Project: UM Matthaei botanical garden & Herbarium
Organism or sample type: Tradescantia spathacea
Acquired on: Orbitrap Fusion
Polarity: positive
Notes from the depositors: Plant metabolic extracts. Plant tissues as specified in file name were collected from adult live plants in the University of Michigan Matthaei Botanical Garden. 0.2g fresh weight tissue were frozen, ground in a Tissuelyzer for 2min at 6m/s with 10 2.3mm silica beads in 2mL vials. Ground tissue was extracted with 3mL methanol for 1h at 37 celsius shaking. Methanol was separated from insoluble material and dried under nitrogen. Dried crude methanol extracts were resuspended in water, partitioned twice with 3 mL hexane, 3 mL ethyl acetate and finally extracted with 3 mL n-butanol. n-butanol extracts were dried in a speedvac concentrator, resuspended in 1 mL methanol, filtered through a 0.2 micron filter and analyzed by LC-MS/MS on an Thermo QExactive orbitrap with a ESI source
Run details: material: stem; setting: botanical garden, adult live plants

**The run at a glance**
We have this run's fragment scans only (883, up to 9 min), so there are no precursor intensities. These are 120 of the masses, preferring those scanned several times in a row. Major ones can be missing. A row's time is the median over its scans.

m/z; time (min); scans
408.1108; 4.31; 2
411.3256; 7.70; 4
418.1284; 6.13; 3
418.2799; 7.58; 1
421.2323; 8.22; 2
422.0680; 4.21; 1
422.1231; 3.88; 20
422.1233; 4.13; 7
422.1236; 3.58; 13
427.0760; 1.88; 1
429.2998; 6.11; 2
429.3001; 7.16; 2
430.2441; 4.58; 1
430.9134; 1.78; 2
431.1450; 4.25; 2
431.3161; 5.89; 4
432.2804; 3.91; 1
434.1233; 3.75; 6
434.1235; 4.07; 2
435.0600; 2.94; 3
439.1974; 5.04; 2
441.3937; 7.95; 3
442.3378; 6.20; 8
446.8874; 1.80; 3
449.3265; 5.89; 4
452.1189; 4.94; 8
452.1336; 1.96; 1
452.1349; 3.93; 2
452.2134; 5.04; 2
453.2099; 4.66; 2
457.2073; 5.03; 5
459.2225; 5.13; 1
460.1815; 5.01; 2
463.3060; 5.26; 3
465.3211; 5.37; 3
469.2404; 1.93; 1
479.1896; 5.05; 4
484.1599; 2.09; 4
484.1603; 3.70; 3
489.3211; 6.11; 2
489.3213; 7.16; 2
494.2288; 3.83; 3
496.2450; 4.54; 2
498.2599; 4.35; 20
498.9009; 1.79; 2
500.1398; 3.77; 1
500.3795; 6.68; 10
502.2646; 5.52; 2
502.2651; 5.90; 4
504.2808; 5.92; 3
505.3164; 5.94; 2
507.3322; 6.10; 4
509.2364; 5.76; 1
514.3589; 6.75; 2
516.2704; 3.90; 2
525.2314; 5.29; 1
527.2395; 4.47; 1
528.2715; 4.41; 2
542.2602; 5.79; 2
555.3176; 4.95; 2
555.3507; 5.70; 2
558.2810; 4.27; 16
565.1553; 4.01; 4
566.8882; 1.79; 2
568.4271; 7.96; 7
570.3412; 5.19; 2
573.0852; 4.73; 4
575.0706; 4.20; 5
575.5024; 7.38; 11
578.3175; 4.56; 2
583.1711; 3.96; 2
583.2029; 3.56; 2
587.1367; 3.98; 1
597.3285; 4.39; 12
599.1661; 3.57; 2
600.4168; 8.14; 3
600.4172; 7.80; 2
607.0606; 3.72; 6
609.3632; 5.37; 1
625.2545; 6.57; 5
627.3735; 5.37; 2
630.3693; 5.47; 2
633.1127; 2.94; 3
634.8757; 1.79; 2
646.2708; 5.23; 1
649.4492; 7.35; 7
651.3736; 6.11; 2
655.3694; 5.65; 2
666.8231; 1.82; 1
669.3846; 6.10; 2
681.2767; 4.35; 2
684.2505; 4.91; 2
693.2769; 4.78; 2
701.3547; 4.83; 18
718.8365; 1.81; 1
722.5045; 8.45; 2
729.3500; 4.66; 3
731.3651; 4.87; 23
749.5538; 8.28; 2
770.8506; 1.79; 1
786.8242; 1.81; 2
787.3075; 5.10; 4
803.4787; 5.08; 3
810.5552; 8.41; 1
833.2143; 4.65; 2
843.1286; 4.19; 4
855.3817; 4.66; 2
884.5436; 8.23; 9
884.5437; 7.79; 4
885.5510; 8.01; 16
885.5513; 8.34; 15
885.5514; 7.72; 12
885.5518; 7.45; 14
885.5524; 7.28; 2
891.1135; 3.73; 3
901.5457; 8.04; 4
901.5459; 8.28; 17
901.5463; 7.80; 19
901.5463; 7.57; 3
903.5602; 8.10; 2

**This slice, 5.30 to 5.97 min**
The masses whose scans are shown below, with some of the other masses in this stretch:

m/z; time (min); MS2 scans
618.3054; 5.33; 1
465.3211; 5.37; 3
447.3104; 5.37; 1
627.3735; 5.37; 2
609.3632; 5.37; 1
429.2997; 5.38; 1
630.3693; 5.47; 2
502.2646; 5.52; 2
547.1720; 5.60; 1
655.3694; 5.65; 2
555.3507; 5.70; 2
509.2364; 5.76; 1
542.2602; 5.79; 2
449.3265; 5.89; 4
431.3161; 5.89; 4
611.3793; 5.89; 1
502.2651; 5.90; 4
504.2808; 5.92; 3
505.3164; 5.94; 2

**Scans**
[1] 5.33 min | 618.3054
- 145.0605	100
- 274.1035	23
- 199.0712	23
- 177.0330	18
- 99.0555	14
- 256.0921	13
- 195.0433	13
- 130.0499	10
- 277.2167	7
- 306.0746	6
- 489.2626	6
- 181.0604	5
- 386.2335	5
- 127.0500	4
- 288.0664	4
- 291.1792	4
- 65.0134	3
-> Candidate ion formulas, none certain: C28H48N3O10S+, score 0.11. By mass alone: 145.0605 C5H9N2O3+, 130.0499 C5H8NO3+, 99.0555 C4H7N2O+.

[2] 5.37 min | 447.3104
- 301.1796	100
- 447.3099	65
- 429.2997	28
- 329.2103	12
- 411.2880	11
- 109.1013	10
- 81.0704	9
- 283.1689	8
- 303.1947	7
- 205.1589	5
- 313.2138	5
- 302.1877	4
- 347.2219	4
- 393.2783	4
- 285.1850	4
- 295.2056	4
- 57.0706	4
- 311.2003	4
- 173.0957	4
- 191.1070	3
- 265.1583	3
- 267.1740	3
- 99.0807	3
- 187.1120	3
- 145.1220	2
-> The ion is C27H43O5+. Estimated probability 1.00. Class: Steroids and steroid derivatives.
Assigned peaks:
- 57.0706 = C4H9+
- 81.0704 = C6H9+
- 109.1013 = C8H13+
- 205.1589 = C14H21O+
- 285.1850 = C19H25O2+
- 301.1796 = C19H25O3+
- 303.1947 = C19H27O3+
- 329.2103 = C21H29O3+
- 347.2219 = C21H31O4+
- 393.2783 = C27H37O2+
- 411.2880 = C27H39O3+
- 429.2997 = C27H41O4+
- 447.3099 = C27H43O5+ precursor

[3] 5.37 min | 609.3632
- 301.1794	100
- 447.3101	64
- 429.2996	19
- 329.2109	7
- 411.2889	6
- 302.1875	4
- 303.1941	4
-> Tentatively CC(C)CCC(OC1OC(CO)C(O)C(O)C1O)C(C)(O)C1CCC2(O)C3=CC(=O)C4CC(O)C(O)CC4(C)C3CCC12C or a related isomer (C33H54O11, [M+H-H2O]+). Estimated probability 0.51. Class: Steroids and steroid derivatives.
Assigned peaks:
- 301.1794 = C19H25O3+
- 329.2109 = C21H29O3+
- 411.2889 = C27H39O3+
- 429.2996 = C27H41O4+
- 447.3101 = C27H43O5+
Candidates for C33H54O11 [M+H-H2O]+, with the chance of each:
- CC(C)CCC(OC1OC(CO)C(O)C(O)C1O)C(C)(O)C1CCC2(O)C3=CC(=O)C4CC(O)C(O)CC4(C)C3CCC12C: 0.19
- Ponasteroside A, CC(C)CCC(O)C(C)(O)C1CCC2(O)C3=CC(=O)C4CC(OC5OC(CO)C(O)C(O)C5O)C(O)CC4(C)C3CCC12C: 0.14
- other: 0.67

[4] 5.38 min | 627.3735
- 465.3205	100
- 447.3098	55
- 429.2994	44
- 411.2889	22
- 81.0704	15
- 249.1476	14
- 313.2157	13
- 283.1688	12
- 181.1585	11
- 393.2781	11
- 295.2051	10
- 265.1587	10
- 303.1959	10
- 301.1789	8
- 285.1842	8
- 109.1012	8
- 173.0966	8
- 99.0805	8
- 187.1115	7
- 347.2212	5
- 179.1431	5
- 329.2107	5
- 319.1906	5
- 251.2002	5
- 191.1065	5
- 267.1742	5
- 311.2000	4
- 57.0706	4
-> Appears at about the same time as scan 3, and the two masses fit one molecule, C33H54O11, as [M+H-H2O]+ there and [M+H]+ here. So this ion is probably C33H55O11+.
Assigned peaks:
- 81.0704 = C6H9+
- 99.0805 = C6H11O+
- 109.1012 = C8H13+
- 173.0966 = C12H13O+
- 179.1431 = C12H19O+
- 181.1585 = C12H21O+
- 187.1115 = C13H15O+
- 191.1065 = C12H15O2+
- 249.1476 = C15H21O3+
- 251.2002 = C16H27O2+
- 265.1587 = C19H21O+
- 267.1742 = C19H23O+
- 283.1688 = C19H23O2+
- 285.1842 = C19H25O2+
- 295.2051 = C21H27O+
- 301.1789 = C19H25O3+
- 303.1959 = C19H27O3+
- 311.2000 = C21H27O2+
- 313.2157 = C21H29O2+
- 319.1906 = C19H27O4+
- 329.2107 = C21H29O3+
- 347.2212 = C21H31O4+
- 429.2994 = C27H41O4+
- 447.3098 = C27H43O5+
- 465.3205 = C27H45O6+

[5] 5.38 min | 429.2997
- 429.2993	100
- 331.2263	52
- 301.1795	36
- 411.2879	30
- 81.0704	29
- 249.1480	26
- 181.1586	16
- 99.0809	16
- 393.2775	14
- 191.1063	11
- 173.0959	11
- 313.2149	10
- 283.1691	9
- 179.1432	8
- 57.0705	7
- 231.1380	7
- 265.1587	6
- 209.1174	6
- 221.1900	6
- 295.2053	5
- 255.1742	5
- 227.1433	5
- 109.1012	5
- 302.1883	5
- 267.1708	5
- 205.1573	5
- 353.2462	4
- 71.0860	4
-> Level 3: related to the [M+H-2H2O]+ ion of a known compound, CC(C)C(C)CC(O)C(C)(O)C1CCC2(O)C3=CC(=O)C4CC(O)C(O)CC4(C)C3CCC12C, with -CH2 (-14.0157 Da). Ion formula C27H41O4+. The scaffold is a hypothesis.
Assigned peaks:
- 71.0860 = C5H11+
- 81.0704 = C6H9+
- 99.0809 = C6H11O+
- 109.1012 = C8H13+
- 173.0959 = C12H13O+
- 179.1432 = C12H19O+
- 181.1586 = C12H21O+
- 231.1380 = C15H19O2+
- 249.1480 = C15H21O3+
- 283.1691 = C19H23O2+
- 301.1795 = C19H25O3+
- 313.2149 = C21H29O2+
- 331.2263 = C21H31O3+
- 411.2879 = C27H39O3+
- 429.2993 = C27H41O4+ precursor

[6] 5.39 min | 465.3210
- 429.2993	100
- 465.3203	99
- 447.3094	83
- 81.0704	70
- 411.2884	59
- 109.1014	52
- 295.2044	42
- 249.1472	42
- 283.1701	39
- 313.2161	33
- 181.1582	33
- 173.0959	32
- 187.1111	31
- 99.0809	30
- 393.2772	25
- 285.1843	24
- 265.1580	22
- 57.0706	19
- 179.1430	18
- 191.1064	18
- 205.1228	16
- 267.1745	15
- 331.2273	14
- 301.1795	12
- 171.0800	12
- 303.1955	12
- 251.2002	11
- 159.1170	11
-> The ion is C27H45O6+. Estimated probability 0.99. Class: Steroids and steroid derivatives.
Assigned peaks:
- 57.0706 = C4H9+
- 81.0704 = C6H9+
- 99.0809 = C6H11O+
- 109.1014 = C8H13+
- 159.1170 = C12H15+
- 171.0800 = C12H11O+
- 173.0959 = C12H13O+
- 179.1430 = C12H19O+
- 181.1582 = C12H21O+
- 187.1111 = C13H15O+
- 191.1064 = C12H15O2+
- 205.1228 = C13H17O2+
- 251.2002 = C16H27O2+
- 303.1955 = C19H27O3+
- 331.2273 = C21H31O3+
- 393.2772 = C27H37O2+
- 411.2884 = C27H39O3+
- 429.2993 = C27H41O4+
- 447.3094 = C27H43O5+
- 465.3203 = C27H45O6+ precursor

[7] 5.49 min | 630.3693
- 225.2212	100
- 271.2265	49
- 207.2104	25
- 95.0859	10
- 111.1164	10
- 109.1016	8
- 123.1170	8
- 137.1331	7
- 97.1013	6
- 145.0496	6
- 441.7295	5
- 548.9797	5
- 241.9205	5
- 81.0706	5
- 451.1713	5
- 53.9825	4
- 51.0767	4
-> Candidate ion formulas, none certain: C28H56NO14+, score 0.56. Top candidate: [M+NH4]+ of C28H52O14. Assuming C28H56NO14+: peaks explained: 271.2265 C16H31O3+, 225.2212 C15H29O+, 207.2104 C15H27+, 145.0496 C6H9O4+, 137.1331 C10H17+, 123.1170 C9H15+, 111.1164 C8H15+, 109.1016 C8H13+, 97.1013 C7H13+, 95.0859 C7H11+, 81.0706 C6H9+.

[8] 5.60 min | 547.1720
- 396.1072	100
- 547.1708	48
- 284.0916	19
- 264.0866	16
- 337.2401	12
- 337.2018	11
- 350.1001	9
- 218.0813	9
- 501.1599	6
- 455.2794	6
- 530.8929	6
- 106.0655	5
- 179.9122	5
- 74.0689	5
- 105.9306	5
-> Ion formula probably C27H29O12+. What was isolated is the M+2 isotope of that ion. Estimated probability 0.62.

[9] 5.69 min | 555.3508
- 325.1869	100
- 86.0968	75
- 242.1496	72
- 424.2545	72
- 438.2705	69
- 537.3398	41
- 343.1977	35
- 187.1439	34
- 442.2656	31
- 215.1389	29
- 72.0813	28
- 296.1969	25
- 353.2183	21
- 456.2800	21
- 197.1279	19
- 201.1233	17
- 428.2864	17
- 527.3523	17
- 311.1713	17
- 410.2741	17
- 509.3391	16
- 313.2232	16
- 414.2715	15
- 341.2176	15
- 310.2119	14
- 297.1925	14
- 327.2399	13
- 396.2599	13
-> Ion C26H47N6O7+, likely [M+H]+ of C26H46N6O7; structure open. Estimated probability 1.00. Class: Carboxylic acids and derivatives.
Assigned peaks:
- 72.0813 = C4H10N+
- 86.0968 = C5H12N+
- 187.1439 = C9H19N2O2+
- 197.1279 = C10H17N2O2+
- 201.1233 = C9H17N2O3+
- 215.1389 = C10H19N2O3+
- 242.1496 = C11H20N3O3+
- 296.1969 = C15H26N3O3+
- 310.2119 = C16H28N3O3+
- 311.1713 = C14H23N4O4+
- 313.2232 = C15H29N4O3+
- 325.1869 = C15H25N4O4+
- 327.2399 = C16H31N4O3+
- 341.2176 = C16H29N4O4+
- 343.1977 = C15H27N4O5+
- 353.2183 = C17H29N4O4+
- 396.2599 = C19H34N5O4+
- 414.2715 = C19H36N5O5+
- 424.2545 = C20H34N5O5+
- 428.2864 = C20H38N5O5+
- 438.2705 = C21H36N5O5+
- 442.2656 = C20H36N5O6+
- 456.2800 = C21H38N5O6+
- 537.3398 = C26H45N6O6+

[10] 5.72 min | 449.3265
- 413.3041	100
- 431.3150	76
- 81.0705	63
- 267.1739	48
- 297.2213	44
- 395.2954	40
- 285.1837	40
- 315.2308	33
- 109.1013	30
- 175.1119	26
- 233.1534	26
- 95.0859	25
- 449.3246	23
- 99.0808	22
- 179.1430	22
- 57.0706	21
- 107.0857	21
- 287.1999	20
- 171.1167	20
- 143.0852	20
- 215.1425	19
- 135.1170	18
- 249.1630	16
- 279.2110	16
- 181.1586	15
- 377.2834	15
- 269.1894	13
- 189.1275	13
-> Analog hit: Ponasterone A | CC(C)CCC(O)C(C)(O)C1CCC2(O)C3=CC(=O)C4CC(O)C(O)CC4(C)C3CCC12C | [M+H]+ | delta -15.9949 | -O. That gives C27H44O5 ([M+H]+). Probably one oxygen fewer (a deoxy form); the site is not known. The formula is firmer than the structure.
Assigned peaks:
- 57.0706 = C4H9+
- 81.0705 = C6H9+
- 95.0859 = C7H11+
- 99.0808 = C6H11O+
- 107.0857 = C8H11+
- 109.1013 = C8H13+
- 135.1170 = C10H15+
- 171.1167 = C13H15+
- 175.1119 = C12H15O+
- 179.1430 = C12H19O+
- 181.1586 = C12H21O+
- 189.1275 = C13H17O+
- 215.1425 = C15H19O+
- 233.1534 = C15H21O2+
- 287.1999 = C19H27O2+
- 315.2308 = C21H31O2+
- 377.2834 = C27H37O+
- 395.2954 = C27H39O2+
- 413.3041 = C27H41O3+
- 431.3150 = C27H43O4+
- 449.3246 = C27H45O5+ precursor

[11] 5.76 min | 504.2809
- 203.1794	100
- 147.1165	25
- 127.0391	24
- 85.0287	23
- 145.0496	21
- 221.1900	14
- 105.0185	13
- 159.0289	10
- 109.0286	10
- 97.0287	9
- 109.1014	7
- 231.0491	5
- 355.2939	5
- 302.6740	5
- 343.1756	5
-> Ion C24H42NO10+, likely [M+NH4]+ of C24H38O10; structure open. Estimated probability 0.96. Class: Prenol lipids.
Assigned peaks:
- 85.0287 = C4H5O2+
- 97.0287 = C5H5O2+
- 105.0185 = C3H5O4+
- 109.0286 = C6H5O2+
- 109.1014 = C8H13+
- 127.0391 = C6H7O3+
- 145.0496 = C6H9O4+
- 147.1165 = C11H15+
- 159.0289 = C6H7O5+
- 203.1794 = C15H23+
- 221.1900 = C15H25O+
- 231.0491 = C9H11O7+
- 343.1756 = C17H27O7+

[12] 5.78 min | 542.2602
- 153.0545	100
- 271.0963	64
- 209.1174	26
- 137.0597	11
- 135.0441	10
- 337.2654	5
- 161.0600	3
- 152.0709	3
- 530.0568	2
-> Ion C26H40NO11+, likely [M+NH4]+ of C26H36O11; structure open. This scan alone may not settle the call. Estimated probability 0.77.
Assigned peaks:
- 135.0441 = C8H7O2+
- 137.0597 = C8H9O2+
- 153.0545 = C8H9O3+
- 209.1174 = C12H17O3+
- 271.0963 = C16H15O4+

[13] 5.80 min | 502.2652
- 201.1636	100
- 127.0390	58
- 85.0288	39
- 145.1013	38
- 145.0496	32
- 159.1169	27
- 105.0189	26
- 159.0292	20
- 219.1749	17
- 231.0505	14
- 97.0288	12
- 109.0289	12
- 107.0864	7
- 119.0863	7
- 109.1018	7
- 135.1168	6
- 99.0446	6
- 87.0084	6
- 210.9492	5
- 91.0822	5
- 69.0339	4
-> Ion C24H40NO10+, likely [M+NH4]+ of C24H36O10; structure open. Estimated probability 0.95. Class: Prenol lipids.
Assigned peaks:
- 69.0339 = C4H5O+
- 85.0288 = C4H5O2+
- 87.0084 = C3H3O3+
- 97.0288 = C5H5O2+
- 99.0446 = C5H7O2+
- 105.0189 = C3H5O4+
- 107.0864 = C8H11+
- 109.0289 = C6H5O2+
- 109.1018 = C8H13+
- 119.0863 = C9H11+
- 127.0390 = C6H7O3+
- 135.1168 = C10H15+
- 145.0496 = C6H9O4+
- 145.1013 = C11H13+
- 159.0292 = C6H7O5+
- 159.1169 = C12H15+
- 201.1636 = C15H21+
- 219.1749 = C15H23O+
- 231.0505 = C9H11O7+

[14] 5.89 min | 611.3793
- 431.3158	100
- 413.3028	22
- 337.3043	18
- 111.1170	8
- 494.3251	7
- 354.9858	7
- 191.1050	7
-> Ion formula probably C33H55O10+. Estimated probability 0.79. Class: Steroids and steroid derivatives.
Assigned peaks:
- 111.1170 = C8H15+
- 431.3158 = C27H43O4+
Candidates for C33H54O10 [M+H]+, with the chance of each:
- CC1COC2(OC3CC4C5CC(OC6OC(CO)C(O)C(O)C6O)C6CC(O)CCC6(C)C5CCC4(C)C3C2C)C(O)C1: 0.14
- CC1CCC2(OC1)OC1CC3C4CCC5CC(O)C(O)C(OC6OC(CO)C(O)C(O)C6O)C5(C)C4CCC3(C)C1C2C: 0.07
- other: 0.79

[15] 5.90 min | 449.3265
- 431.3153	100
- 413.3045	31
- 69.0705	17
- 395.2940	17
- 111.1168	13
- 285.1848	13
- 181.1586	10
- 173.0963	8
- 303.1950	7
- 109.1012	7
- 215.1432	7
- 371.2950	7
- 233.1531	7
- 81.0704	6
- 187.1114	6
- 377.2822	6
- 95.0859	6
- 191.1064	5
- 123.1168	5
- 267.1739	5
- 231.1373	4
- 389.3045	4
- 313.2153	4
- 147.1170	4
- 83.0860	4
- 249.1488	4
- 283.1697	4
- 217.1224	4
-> The ion is C27H45O5+. Estimated probability 0.99. Class: Steroids and steroid derivatives.
Assigned peaks:
- 69.0705 = C5H9+
- 81.0704 = C6H9+
- 95.0859 = C7H11+
- 109.1012 = C8H13+
- 111.1168 = C8H15+
- 123.1168 = C9H15+
- 147.1170 = C11H15+
- 173.0963 = C12H13O+
- 181.1586 = C12H21O+
- 187.1114 = C13H15O+
- 191.1064 = C12H15O2+
- 215.1432 = C15H19O+
- 231.1373 = C15H19O2+
- 233.1531 = C15H21O2+
- 303.1950 = C19H27O3+
- 371.2950 = C25H39O2+
- 389.3045 = C25H41O3+
- 395.2940 = C27H39O2+
- 413.3045 = C27H41O3+
- 431.3153 = C27H43O4+

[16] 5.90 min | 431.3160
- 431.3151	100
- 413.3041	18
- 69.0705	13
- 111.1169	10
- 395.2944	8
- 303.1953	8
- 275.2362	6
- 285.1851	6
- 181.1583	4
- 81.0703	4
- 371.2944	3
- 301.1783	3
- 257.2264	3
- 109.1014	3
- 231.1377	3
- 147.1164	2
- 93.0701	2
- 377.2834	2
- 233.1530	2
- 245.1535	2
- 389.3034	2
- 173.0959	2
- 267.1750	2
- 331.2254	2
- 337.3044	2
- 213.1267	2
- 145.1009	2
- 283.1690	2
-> Comes out with scan 10, and together they fit one molecule, C27H44O5, as [M+H]+ there and [M+H-H2O]+ here. That would make the ion C27H43O4+.
Assigned peaks:
- 69.0705 = C5H9+
- 81.0703 = C6H9+
- 93.0701 = C7H9+
- 109.1014 = C8H13+
- 111.1169 = C8H15+
- 145.1009 = C11H13+
- 147.1164 = C11H15+
- 173.0959 = C12H13O+
- 181.1583 = C12H21O+
- 213.1267 = C15H17O+
- 231.1377 = C15H19O2+
- 233.1530 = C15H21O2+
- 245.1535 = C16H21O2+
- 257.2264 = C19H29+
- 275.2362 = C19H31O+
- 285.1851 = C19H25O2+
- 303.1953 = C19H27O3+
- 331.2254 = C21H31O3+
- 371.2944 = C25H39O2+
- 377.2834 = C27H37O+
- 389.3034 = C25H41O3+
- 395.2944 = C27H39O2+
- 413.3041 = C27H41O3+
- 431.3151 = C27H43O4+ precursor

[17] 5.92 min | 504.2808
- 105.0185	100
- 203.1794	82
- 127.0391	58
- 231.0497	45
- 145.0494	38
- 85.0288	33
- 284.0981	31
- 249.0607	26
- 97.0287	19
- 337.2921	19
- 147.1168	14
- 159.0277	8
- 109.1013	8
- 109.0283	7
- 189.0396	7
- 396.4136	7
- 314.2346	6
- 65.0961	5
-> The ion is C24H42NO10+. Estimated probability 0.99. Class: Prenol lipids.
Assigned peaks:
- 85.0288 = C4H5O2+
- 97.0287 = C5H5O2+
- 105.0185 = C3H5O4+
- 109.0283 = C6H5O2+
- 109.1013 = C8H13+
- 127.0391 = C6H7O3+
- 145.0494 = C6H9O4+
- 147.1168 = C11H15+
- 189.0396 = C7H9O6+
- 203.1794 = C15H23+
- 231.0497 = C9H11O7+
- 249.0607 = C9H13O8+
- 284.0981 = C9H18NO9+

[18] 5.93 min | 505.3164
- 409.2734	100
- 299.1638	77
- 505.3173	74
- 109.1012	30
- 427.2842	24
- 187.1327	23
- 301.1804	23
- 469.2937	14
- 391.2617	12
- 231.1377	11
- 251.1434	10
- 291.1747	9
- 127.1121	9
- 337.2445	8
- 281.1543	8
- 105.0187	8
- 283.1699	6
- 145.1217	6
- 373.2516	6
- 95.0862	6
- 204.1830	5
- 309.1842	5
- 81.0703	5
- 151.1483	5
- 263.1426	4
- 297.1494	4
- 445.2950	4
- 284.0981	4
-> The ion is C29H45O7+. Estimated probability 0.98. Class: Steroids and steroid derivatives.
Assigned peaks:
- 81.0703 = C6H9+
- 95.0862 = C7H11+
- 105.0187 = C3H5O4+
- 109.1012 = C8H13+
- 127.1121 = C8H15O+
- 145.1217 = C8H17O2+
- 151.1483 = C11H19+
- 187.1327 = C10H19O3+
- 231.1377 = C15H19O2+
- 251.1434 = C18H19O+
- 283.1699 = C19H23O2+
- 299.1638 = C19H23O3+
- 301.1804 = C19H25O3+
- 373.2516 = C27H33O+
- 391.2617 = C27H35O2+
- 409.2734 = C27H37O3+
- 427.2842 = C27H39O4+
- 469.2937 = C29H41O5+
- 505.3173 = C29H45O7+ precursor

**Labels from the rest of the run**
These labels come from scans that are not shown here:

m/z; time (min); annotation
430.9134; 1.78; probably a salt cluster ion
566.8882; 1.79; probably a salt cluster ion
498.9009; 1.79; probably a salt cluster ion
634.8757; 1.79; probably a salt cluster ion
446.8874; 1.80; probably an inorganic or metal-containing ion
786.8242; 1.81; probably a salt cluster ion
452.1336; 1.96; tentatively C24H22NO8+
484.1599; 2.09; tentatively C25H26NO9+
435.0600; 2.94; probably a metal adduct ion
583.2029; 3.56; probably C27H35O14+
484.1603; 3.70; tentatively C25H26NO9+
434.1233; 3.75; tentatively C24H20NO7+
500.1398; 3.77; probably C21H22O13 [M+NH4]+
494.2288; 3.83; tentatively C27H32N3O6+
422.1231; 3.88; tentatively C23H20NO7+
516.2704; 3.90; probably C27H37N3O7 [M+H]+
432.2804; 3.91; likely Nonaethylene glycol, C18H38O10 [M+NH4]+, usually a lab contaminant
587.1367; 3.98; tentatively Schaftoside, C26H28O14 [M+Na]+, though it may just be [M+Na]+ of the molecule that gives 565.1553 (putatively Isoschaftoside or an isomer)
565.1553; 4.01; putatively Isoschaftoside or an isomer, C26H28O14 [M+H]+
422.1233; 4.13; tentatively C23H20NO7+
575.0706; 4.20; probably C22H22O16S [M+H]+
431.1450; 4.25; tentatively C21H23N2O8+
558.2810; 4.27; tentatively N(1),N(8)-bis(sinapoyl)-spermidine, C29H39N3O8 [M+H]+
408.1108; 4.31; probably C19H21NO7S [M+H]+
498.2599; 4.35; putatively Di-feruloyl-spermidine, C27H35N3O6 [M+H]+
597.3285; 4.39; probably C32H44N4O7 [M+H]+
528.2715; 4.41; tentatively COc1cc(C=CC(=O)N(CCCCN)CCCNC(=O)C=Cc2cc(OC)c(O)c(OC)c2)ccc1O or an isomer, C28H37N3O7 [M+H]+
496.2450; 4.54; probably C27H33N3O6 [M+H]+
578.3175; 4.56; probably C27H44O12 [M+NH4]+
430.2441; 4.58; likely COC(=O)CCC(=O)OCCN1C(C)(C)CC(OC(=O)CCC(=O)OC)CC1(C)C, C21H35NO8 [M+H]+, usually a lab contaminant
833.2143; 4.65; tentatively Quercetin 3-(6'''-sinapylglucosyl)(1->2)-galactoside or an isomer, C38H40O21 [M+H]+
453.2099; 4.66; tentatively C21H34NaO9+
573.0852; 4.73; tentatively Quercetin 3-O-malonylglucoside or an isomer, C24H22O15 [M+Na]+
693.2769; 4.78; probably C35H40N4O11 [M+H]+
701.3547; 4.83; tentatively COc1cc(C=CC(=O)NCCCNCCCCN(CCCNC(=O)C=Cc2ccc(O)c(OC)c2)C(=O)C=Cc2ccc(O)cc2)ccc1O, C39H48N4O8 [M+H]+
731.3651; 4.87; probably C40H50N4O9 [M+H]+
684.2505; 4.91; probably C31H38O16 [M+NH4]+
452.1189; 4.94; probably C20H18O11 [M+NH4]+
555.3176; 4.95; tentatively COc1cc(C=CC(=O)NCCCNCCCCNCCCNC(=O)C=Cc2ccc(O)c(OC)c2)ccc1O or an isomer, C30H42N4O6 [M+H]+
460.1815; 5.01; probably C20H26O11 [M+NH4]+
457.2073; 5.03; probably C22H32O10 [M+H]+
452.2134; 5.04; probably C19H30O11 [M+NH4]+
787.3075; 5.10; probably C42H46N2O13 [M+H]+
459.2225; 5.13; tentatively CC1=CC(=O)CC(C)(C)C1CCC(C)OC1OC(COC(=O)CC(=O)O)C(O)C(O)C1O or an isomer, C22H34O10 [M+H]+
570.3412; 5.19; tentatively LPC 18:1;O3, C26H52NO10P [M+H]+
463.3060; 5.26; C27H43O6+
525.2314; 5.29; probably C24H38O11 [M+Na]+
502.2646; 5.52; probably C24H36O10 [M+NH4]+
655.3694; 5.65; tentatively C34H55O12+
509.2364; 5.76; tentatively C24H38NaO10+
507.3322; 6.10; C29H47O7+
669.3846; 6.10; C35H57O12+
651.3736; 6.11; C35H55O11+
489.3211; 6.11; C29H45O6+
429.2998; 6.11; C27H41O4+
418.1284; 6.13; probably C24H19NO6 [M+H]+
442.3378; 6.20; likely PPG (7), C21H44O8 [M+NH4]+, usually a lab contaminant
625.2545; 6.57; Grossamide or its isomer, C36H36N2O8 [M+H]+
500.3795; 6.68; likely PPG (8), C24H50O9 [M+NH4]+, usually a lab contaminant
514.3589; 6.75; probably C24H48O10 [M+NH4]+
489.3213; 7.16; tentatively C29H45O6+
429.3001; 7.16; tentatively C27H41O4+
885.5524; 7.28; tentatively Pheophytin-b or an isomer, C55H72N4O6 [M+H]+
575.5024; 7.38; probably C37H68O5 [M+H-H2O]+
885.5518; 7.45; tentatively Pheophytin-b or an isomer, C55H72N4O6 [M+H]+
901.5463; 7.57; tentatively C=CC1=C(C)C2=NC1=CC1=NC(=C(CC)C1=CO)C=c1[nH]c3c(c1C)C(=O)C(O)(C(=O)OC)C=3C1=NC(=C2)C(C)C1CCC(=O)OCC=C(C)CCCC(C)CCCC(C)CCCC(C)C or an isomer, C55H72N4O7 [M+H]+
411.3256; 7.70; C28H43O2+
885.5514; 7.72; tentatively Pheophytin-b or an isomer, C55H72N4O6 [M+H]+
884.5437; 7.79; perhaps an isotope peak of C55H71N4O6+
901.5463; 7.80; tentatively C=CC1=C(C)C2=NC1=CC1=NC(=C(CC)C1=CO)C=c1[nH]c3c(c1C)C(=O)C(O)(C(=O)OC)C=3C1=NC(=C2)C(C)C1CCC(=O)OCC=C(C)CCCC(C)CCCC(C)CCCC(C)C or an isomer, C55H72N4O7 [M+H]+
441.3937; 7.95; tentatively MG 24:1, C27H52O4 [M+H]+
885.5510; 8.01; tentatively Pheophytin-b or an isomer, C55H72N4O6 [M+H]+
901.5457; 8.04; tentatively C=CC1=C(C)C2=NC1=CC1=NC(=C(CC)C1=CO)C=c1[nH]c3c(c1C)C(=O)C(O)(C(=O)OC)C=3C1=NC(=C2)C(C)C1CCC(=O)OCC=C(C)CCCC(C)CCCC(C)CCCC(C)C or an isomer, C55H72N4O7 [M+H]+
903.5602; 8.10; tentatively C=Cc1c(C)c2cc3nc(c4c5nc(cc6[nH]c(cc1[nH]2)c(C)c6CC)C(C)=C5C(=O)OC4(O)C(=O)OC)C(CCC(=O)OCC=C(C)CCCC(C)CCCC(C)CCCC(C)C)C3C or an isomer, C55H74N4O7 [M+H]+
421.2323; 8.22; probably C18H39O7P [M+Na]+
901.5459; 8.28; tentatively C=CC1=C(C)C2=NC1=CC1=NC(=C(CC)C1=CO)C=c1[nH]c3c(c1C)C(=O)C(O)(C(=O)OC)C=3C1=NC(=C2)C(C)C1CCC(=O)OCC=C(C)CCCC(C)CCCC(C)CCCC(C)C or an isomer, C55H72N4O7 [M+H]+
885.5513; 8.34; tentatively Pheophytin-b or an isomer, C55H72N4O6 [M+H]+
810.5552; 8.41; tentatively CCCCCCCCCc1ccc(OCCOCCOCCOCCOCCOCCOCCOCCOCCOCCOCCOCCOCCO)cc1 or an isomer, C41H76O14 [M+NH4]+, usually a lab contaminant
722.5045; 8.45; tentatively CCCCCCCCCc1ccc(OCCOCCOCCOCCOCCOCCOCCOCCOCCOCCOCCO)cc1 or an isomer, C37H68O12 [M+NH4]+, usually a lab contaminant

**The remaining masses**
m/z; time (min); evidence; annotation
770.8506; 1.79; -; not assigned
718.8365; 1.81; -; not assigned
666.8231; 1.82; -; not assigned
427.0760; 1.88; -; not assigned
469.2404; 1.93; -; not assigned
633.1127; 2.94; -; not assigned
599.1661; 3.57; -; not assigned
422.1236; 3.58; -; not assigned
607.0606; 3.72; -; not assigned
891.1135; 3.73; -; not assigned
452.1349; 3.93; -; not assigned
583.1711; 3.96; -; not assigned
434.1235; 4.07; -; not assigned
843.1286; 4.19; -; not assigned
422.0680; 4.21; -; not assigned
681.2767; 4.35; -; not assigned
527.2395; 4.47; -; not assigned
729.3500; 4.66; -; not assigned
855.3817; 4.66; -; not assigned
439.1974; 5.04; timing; probably [M+H-H2O]+ of the molecule that gives 457.2073 (C22H32O10)
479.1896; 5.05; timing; probably [M+Na]+ of the molecule that gives 457.2073 (C22H32O10)
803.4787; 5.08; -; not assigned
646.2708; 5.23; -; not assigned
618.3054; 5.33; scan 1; not assigned
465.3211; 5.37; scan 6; C27H45O6+
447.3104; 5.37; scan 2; C27H43O5+
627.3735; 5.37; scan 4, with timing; probably [M+H]+ of the molecule that gives 609.3632 (C33H54O11)
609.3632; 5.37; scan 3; tentatively CC(C)CCC(OC1OC(CO)C(O)C(O)C1O)C(C)(O)C1CCC2(O)C3=CC(=O)C4CC(O)C(O)CC4(C)C3CCC12C or an isomer, C33H54O11 [M+H-H2O]+
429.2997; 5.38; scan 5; C27H41O4+
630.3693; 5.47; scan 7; not assigned
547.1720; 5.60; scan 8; perhaps an isotope peak of C27H29O12+
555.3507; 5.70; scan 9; probably C26H46N6O7 [M+H]+
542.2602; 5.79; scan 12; probably C26H36O11 [M+NH4]+
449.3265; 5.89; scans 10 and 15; probably C27H44O5 [M+H]+
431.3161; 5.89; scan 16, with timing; probably [M+H-H2O]+ of the molecule that gives 449.3265 (C27H44O5)
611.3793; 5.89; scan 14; tentatively C33H55O10+
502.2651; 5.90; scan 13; probably C24H36O10 [M+NH4]+
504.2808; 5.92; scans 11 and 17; probably C24H38O10 [M+NH4]+
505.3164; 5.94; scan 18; C29H45O7+
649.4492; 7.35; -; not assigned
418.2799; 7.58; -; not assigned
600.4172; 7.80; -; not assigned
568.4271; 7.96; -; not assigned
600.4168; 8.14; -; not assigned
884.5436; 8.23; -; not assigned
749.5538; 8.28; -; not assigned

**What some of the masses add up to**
- At 5.03 min, 3 masses probably come from one molecule, C22H32O10: 457.2073 [M+H]+, 479.1896 [M+Na]+ and 439.1974 [M+H-H2O]+.
- At 5.37 min, 2 masses probably come from one molecule, tentatively CC(C)CCC(OC1OC(CO)C(O)C(O)C1O)C(C)(O)C1CCC2(O)C3=CC(=O)C4CC(O)C(O)CC4(C)C3CCC12C or an isomer (C33H54O11): 609.3632 [M+H-H2O]+ and 627.3735 [M+H]+.
- At 5.89 min, 2 masses probably come from one molecule, C27H44O5: 449.3265 [M+H]+ and 431.3161 [M+H-H2O]+.